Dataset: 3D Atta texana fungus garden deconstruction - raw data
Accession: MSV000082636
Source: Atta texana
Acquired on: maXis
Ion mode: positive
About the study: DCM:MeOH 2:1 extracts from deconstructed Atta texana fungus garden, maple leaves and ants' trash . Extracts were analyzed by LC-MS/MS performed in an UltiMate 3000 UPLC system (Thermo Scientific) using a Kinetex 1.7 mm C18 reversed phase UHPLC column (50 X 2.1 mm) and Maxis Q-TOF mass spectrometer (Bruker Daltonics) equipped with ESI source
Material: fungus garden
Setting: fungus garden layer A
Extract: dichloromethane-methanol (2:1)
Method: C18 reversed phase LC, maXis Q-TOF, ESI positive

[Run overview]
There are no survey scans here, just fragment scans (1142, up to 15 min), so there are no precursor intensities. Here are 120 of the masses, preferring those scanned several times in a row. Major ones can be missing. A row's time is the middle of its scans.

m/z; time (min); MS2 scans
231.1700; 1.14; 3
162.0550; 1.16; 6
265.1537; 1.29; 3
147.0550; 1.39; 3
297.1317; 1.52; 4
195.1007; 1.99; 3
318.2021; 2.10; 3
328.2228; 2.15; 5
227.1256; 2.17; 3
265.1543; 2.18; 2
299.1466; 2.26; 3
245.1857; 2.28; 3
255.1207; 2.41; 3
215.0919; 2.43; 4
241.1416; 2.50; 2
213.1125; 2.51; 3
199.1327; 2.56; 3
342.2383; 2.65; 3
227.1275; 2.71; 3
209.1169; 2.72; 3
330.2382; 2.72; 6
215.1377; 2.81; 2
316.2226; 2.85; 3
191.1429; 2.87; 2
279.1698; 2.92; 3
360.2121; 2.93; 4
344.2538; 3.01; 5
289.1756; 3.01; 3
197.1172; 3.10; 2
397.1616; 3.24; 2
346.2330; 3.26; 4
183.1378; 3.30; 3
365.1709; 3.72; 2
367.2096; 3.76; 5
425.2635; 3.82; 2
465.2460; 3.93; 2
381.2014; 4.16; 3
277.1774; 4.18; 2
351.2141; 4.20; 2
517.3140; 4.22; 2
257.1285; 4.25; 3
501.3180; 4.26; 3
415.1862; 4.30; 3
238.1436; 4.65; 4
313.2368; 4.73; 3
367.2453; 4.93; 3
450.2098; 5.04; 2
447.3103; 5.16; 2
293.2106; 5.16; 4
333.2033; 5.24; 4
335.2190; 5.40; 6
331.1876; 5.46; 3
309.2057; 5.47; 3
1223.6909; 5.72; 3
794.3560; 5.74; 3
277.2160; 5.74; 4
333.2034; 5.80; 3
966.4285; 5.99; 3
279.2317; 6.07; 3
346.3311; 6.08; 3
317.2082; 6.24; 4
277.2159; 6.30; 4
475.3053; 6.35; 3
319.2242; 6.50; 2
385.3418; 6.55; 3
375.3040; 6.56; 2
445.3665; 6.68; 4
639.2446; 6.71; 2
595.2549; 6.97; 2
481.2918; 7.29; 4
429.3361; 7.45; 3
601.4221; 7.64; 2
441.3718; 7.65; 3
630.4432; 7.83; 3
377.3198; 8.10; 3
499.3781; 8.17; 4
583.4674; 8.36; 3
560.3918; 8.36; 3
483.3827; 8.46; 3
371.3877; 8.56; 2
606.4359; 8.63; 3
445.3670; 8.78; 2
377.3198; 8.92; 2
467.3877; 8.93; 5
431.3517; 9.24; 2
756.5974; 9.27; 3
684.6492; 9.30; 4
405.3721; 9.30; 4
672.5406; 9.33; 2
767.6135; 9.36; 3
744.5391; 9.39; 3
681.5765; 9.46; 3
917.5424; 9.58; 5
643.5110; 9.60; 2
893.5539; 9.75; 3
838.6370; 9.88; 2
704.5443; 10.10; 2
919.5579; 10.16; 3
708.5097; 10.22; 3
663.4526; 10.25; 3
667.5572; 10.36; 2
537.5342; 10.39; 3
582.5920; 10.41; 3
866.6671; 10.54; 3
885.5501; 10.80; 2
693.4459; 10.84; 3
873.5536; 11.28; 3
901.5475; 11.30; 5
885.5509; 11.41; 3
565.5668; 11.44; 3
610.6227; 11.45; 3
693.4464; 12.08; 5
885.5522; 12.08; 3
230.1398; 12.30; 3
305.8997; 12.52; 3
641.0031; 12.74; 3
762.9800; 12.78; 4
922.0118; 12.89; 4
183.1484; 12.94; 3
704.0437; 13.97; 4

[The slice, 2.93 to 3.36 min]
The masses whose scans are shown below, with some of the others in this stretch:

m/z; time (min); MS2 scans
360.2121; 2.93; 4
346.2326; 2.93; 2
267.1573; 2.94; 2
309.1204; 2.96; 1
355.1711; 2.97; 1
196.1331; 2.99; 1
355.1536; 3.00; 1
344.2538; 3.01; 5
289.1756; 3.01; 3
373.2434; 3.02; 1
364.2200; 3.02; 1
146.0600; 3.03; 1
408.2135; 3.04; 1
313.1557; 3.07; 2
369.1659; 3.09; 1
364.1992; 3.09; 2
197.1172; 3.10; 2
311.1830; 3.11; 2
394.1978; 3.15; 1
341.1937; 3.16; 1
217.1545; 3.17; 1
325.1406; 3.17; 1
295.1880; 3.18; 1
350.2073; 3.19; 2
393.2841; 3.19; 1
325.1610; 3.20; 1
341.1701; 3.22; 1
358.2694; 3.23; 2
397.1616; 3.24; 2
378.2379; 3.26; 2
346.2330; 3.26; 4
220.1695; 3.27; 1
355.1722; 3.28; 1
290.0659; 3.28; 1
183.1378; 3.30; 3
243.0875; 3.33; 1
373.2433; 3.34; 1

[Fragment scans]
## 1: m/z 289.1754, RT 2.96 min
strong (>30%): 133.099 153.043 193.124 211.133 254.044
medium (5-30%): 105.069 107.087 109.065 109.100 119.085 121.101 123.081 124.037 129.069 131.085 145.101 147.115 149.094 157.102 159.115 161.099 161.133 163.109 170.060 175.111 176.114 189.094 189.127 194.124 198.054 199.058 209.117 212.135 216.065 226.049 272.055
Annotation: Best ion formula, uncertain: C13H25N2O5+. This spectrum alone may not be enough to confirm it.

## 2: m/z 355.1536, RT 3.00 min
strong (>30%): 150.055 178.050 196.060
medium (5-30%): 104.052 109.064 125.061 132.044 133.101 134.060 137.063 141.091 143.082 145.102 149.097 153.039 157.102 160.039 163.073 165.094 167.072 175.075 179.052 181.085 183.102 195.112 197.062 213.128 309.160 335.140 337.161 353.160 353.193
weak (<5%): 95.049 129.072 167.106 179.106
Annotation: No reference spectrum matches. Formula: undetermined.

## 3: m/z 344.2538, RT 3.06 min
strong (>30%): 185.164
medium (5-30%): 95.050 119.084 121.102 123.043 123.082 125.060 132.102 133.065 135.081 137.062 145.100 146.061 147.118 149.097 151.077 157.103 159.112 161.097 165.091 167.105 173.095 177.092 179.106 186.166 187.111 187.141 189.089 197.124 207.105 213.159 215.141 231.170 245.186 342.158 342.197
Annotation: The ion is C17H34N3O4+.
Peaks:
  95.050 C6H7O+
  119.084 C9H11+
  121.102 C9H13+
  123.043 C7H7O2+
  125.060 C7H9O2+
  132.102 C6H14NO2+
  133.065 C9H9O+
  135.081 C9H11O+
  146.061 C9H8NO+
  159.112 C7H15N2O2+
  165.091 C10H13O2+
  173.095 C12H13O+
  179.106 C11H15O2+
  185.164 C10H21N2O+
  187.111 C13H15O+
  213.159 C11H21N2O2+
  231.170 C11H23N2O3+
  245.186 C12H25N2O3+ (loss of C5H9NO)
Possible structures for C17H33N3O4 [M+H]+ (probability):
  Leu-Val-Leu, CC(C)CC(N)C(=O)NC(C(=O)NC(CC(C)C)C(=O)O)C(C)C, p=0.04
  Ile-Val-Ile, CCC(C)C(N)C(=O)NC(C(=O)NC(C(=O)O)C(C)CC)C(C)C, p=0.03
  Val-Ile-Leu, CCC(C)C(NC(=O)C(N)C(C)C)C(=O)NC(CC(C)C)C(=O)O, p=0.03
  none of these, p=0.90

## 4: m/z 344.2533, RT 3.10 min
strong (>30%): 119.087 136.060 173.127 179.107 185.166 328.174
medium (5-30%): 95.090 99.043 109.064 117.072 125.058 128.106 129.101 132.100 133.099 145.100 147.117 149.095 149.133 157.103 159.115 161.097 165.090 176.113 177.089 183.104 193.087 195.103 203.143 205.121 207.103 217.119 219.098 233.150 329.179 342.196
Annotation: The ion is C17H34N3O4+. This scan alone may not settle the call. Much of the strong signal is not assigned to this ion.

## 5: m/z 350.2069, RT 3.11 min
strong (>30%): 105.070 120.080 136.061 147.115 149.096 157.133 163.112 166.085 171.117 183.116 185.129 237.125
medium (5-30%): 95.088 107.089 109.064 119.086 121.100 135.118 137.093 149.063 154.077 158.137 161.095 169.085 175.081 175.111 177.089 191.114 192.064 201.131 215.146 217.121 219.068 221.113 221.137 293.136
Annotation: Best ion formula, uncertain: C18H28N3O4+.
Peaks:
  105.070 C8H9+
  109.064 C7H9O+
  119.086 C9H11+
  120.080 C8H10N+
  121.100 C9H13+
  135.118 C10H15+
  137.093 C4H13N2O3+
  149.096 C10H13O+
  157.133 C8H17N2O+
  161.095 C11H13O+
  163.112 C11H15O+
  166.085 C9H12NO2+
  169.085 C9H13O3+
  171.117 C13H15+
  175.111 C12H15O+
  177.089 C9H11N3O+•
  183.116 C14H15+
  185.129 C9H17N2O2+
  192.064 C10H10NO3+
  217.121 C12H15N3O+•
  237.125 C15H15N3+•
  293.136 C14H19N3O4+•
Possible structures for C18H27N3O4 [M+H]+ (probability):
  Ala-Leu-Phe, CC(C)CC(NC(=O)C(C)N)C(=O)NC(Cc1ccccc1)C(=O)O, p=0.19
  Leu-Ala-Phe, CC(C)CC(N)C(=O)NC(C)C(=O)NC(Cc1ccccc1)C(=O)O, p=0.13
  Ala-Ile-Phe, CCC(C)C(NC(=O)C(C)N)C(=O)NC(Cc1ccccc1)C(=O)O, p=0.08
  Ile-Ala-Phe, CCC(C)C(N)C(=O)NC(C)C(=O)NC(Cc1ccccc1)C(=O)O, p=0.05
  none of these, p=0.55

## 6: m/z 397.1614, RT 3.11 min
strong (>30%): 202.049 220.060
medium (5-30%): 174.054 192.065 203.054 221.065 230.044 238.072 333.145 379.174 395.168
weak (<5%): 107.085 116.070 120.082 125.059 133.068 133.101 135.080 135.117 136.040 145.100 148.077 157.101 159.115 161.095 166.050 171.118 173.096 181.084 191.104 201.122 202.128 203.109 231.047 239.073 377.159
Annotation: Best ion formula, uncertain: C18H25N2O8+.
Peaks:
  116.070 C5H10NO2+
  120.082 C8H10N+
  136.040 C7H6NO2+
  174.054 C10H8NO2+
  192.065 C10H10NO3+
  202.049 C11H8NO3+
  220.060 C11H10NO4+
  238.072 C11H12NO5+
  333.145 C17H21N2O5+ (loss of CH2O2 + H2O)

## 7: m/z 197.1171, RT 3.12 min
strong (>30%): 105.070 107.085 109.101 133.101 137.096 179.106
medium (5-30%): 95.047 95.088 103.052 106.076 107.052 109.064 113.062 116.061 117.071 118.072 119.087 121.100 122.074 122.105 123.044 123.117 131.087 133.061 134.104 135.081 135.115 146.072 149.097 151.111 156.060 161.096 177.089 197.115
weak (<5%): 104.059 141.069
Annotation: [M+H]+ of C11H16O3, probably Loliolide, CC1(C)CC(O)CC2(C)OC(=O)C=C12.
Peaks:
  105.070 C8H9+ (loss of C3H8O3)
  107.085 C8H11+ (loss of C3H6O3)
  109.064 C7H9O+ (loss of C4H8O2)
  109.101 C8H13+ (loss of C3H4O3)
  123.044 C7H7O2+ (loss of C4H10O)
  123.117 C9H15+ (loss of C2H2O3)
  135.081 C9H11O+ (loss of C2H6O2)
  137.096 C9H13O+ (loss of C2H4O2)
  146.072 C10H10O+•
  149.097 C10H13O+ (loss of CH4O2)
  151.111 C10H15O+ (loss of CH2O2)
  161.096 C11H13O+ (loss of 2 H2O)
  179.106 C11H15O2+ (loss of H2O)
  197.115 C11H17O3+ (precursor)
Possible structures for C11H16O3 [M+H]+ (probability):
  Loliolide, CC1(C)CC(O)CC2(C)OC(=O)C=C12, p=0.84
  none of these, p=0.16

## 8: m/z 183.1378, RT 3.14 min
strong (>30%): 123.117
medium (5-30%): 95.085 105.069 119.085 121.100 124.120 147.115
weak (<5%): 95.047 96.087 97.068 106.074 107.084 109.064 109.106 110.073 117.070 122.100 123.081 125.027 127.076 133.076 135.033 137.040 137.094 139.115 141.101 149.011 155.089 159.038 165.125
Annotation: Likely formula C11H18O2 ([M+H]+, ion C11H19O2+). This scan alone may not settle the call.
Peaks:
  95.085 C7H11+ (loss of C4H8O2)
  105.069 C8H9+
  119.085 C9H11+
  121.100 C9H13+ (loss of C2H6O2)
  123.117 C9H15+ (loss of C2H4O2)

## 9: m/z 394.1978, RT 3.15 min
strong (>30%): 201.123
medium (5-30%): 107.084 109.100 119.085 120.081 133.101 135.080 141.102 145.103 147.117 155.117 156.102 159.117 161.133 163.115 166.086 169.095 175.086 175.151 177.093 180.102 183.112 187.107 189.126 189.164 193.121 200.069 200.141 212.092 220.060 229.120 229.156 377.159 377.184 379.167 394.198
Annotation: Likely formula C19H27N3O6 ([M+H]+, ion C19H28N3O6+).
Peaks:
  119.085 C9H11+
  120.081 C8H10N+
  135.080 C9H11O+
  141.102 C7H13N2O+
  147.117 C11H15+
  155.117 C8H15N2O+
  156.102 C8H14NO2+
  159.117 C12H15+
  161.133 C12H17+
  166.086 C9H12NO2+
  175.086 C10H11N2O+
  180.102 C10H14NO2+
  183.112 C9H15N2O2+
  187.107 C8H15N2O3+
  189.164 C14H21+
  193.121 C12H17O2+
  201.123 C9H17N2O3+
  212.092 C10H14NO4+
  220.060 C11H10NO4+
  394.198 C19H28N3O6+ (precursor)
Possible structures for C19H27N3O6 [M+H]+ (probability):
  Asp-Ile-Phe, CCC(C)C(NC(=O)C(N)CC(=O)O)C(=O)NC(Cc1ccccc1)C(=O)O, p=0.06
  Asp-Leu-Phe, CC(C)CC(NC(=O)C(N)CC(=O)O)C(=O)NC(Cc1ccccc1)C(=O)O, p=0.05
  none of these, p=0.89

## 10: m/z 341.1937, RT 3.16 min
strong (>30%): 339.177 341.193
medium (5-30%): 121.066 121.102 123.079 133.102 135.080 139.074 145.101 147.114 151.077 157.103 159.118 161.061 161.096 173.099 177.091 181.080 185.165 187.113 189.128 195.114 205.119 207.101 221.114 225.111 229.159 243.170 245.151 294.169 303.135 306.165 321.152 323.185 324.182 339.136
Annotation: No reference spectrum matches. Formula: undetermined. Small ions: 135.080 C9H11O+.

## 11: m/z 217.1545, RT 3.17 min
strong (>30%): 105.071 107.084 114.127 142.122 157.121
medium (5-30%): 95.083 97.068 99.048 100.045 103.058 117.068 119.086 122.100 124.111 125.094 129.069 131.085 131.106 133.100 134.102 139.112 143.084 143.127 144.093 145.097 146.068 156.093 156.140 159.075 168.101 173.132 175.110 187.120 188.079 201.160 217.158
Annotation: Likely formula C10H20N2O3 ([M+H]+, ion C10H21N2O3+).
Peaks:
  114.127 C7H16N+
  119.086 C9H11+
  124.111 C8H14N+ (loss of C2H7NO3)
  131.106 C7H15O2+ (loss of C3H6N2O)
  139.112 C9H15O+ (loss of CH6N2O2)
  142.122 C8H16NO+ (loss of C2H5NO2)
  157.121 C9H17O2+ (loss of CH4N2O)
  168.101 C9H14NO2+
Possible structures for C10H20N2O3 [M+H]+ (probability):
  NCCCCCCCC(=O)NCC(=O)O (in silico), p=0.08
  none of these, p=0.92

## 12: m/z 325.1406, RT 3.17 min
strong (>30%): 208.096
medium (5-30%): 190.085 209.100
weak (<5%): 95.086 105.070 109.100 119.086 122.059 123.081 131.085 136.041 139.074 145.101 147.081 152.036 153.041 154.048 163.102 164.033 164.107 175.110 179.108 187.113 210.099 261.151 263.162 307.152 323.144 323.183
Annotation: Best ion formula, uncertain: C15H21N2O6+.
Peaks:
  190.085 C11H12NO2+
  208.096 C11H14NO3+
Possible structures for C15H20N2O6 [M+H]+ (probability):
  CC(NC(=O)C(Nc1cc(C(=O)O)ccc1O)C(C)C)C(=O)O (in silico), p=0.17
  none of these, p=0.83

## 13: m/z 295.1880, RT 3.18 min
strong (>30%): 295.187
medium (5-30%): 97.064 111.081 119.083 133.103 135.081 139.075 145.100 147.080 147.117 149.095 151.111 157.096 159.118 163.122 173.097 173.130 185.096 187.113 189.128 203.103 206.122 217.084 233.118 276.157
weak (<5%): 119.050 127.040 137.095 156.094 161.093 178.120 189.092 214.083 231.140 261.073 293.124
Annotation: Best ion formula, uncertain: C15H28NaO4+. This ion alone may not settle the call.

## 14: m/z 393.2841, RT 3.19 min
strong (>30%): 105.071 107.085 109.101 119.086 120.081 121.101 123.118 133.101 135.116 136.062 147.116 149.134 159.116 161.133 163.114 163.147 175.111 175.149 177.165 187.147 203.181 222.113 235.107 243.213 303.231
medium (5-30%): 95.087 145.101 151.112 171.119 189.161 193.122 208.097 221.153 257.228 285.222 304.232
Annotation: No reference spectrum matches. Formula: undetermined. Small ions: 163.147 C12H19+, 159.116 C12H15+, 151.112 C10H15O+, 147.116 C11H15+, 121.101 C9H13+, 120.081 C8H10N+, 109.101 C8H13+, 107.085 C8H11+.

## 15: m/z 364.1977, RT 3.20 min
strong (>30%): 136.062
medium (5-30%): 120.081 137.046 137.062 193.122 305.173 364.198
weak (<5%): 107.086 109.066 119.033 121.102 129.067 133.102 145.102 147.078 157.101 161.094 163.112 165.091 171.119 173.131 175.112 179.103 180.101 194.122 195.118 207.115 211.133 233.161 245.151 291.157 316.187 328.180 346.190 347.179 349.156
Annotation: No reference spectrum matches. Formula candidates: C17H26N5O4+, score 0.35. Small ions: 137.046 C5H5N4O+, 120.081 C8H10N+.

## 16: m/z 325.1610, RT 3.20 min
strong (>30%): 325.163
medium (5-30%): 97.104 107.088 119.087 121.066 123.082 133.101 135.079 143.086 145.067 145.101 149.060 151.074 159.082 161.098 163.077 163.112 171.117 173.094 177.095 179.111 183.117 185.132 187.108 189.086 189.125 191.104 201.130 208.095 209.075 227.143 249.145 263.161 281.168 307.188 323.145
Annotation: Best ion formula, uncertain: C15H26NaO6+. This scan alone may not settle the call.

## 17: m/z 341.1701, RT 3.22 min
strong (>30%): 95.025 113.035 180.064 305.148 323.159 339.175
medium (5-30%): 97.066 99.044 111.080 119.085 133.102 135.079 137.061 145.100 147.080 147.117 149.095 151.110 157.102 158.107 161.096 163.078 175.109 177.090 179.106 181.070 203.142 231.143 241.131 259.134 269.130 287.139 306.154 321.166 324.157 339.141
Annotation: Best ion formula, uncertain: C16H25N2O6+.
Peaks:
  99.044 C5H7O2+
  111.080 C7H11O+
  113.035 C4H5N2O2+
  119.085 C9H11+
  137.061 C8H9O2+
  147.080 C10H11O+
  147.117 C11H15+
  161.096 C11H13O+
  177.090 C11H13O2+
  179.106 C11H15O2+
  181.070 C6H13O6+
  203.142 C14H19O+
  241.131 C12H19NO4+•
  287.139 C16H19N2O3+ (loss of 3 H2O)
  305.148 C16H21N2O4+ (loss of 2 H2O)
  323.159 C16H23N2O5+ (loss of H2O)

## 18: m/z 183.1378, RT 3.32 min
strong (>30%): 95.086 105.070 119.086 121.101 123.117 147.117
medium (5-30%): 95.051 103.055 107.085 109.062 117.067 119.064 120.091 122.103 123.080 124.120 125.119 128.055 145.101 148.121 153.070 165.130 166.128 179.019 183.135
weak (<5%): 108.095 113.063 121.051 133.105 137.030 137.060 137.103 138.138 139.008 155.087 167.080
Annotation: The ion is C11H19O2+.
Peaks:
  95.086 C7H11+ (loss of C4H8O2)
  103.055 C8H7+
  105.070 C8H9+
  107.085 C8H11+ (loss of C3H8O2)
  119.086 C9H11+
  121.101 C9H13+ (loss of C2H6O2)
  123.080 C8H11O+ (loss of C3H8O)
  123.117 C9H15+ (loss of C2H4O2)
  147.117 C11H15+ (loss of 2 H2O)

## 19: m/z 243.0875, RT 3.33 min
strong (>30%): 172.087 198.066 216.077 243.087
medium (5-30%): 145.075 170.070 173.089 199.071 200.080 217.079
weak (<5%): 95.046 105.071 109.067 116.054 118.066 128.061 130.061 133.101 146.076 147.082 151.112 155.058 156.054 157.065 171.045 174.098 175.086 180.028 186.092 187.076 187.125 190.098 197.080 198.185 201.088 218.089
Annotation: Neutral formula C12H10N4O2 ([M+H]+); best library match lumichrome, SMILES Cc1cc2nc3[nH]c(=O)[nH]c(=O)c3nc2cc1C.
Peaks:
  170.070 C10H8N3+ (loss of C2H3NO2)
  172.087 C10H10N3+ (loss of C2HNO2)
  198.066 C11H8N3O+ (loss of CH3NO)
  216.077 C11H10N3O2+ (loss of HCN)
  243.087 C12H11N4O2+ (precursor)

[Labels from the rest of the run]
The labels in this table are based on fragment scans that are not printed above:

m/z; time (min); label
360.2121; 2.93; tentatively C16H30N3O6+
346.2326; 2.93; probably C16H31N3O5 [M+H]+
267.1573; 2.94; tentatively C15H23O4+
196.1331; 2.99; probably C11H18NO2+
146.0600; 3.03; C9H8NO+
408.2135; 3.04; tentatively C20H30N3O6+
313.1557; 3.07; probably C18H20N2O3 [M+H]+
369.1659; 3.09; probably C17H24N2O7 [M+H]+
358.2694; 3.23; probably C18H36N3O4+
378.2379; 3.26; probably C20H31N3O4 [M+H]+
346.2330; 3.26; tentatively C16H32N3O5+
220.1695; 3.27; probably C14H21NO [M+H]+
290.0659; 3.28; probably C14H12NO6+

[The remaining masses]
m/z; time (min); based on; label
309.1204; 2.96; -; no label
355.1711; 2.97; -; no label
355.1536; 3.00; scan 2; no label
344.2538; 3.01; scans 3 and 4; C17H34N3O4+
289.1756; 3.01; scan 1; tentatively C13H25N2O5+
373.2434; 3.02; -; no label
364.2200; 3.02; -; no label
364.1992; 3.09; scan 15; no label
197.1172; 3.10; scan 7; likely Loliolide, C11H16O3 [M+H]+
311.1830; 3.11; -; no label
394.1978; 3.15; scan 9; probably C19H27N3O6 [M+H]+
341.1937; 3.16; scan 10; no label
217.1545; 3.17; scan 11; probably C10H20N2O3 [M+H]+
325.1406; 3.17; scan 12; tentatively C15H21N2O6+
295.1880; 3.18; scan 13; tentatively C15H28NaO4+
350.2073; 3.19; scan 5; tentatively C18H28N3O4+
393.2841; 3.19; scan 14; no label
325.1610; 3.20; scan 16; tentatively C15H26NaO6+
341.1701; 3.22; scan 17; tentatively C16H25N2O6+
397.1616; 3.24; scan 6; tentatively C18H25N2O8+
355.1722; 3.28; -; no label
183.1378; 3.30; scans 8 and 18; probably C11H18O2 [M+H]+
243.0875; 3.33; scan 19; putatively lumichrome, C12H10N4O2 [M+H]+
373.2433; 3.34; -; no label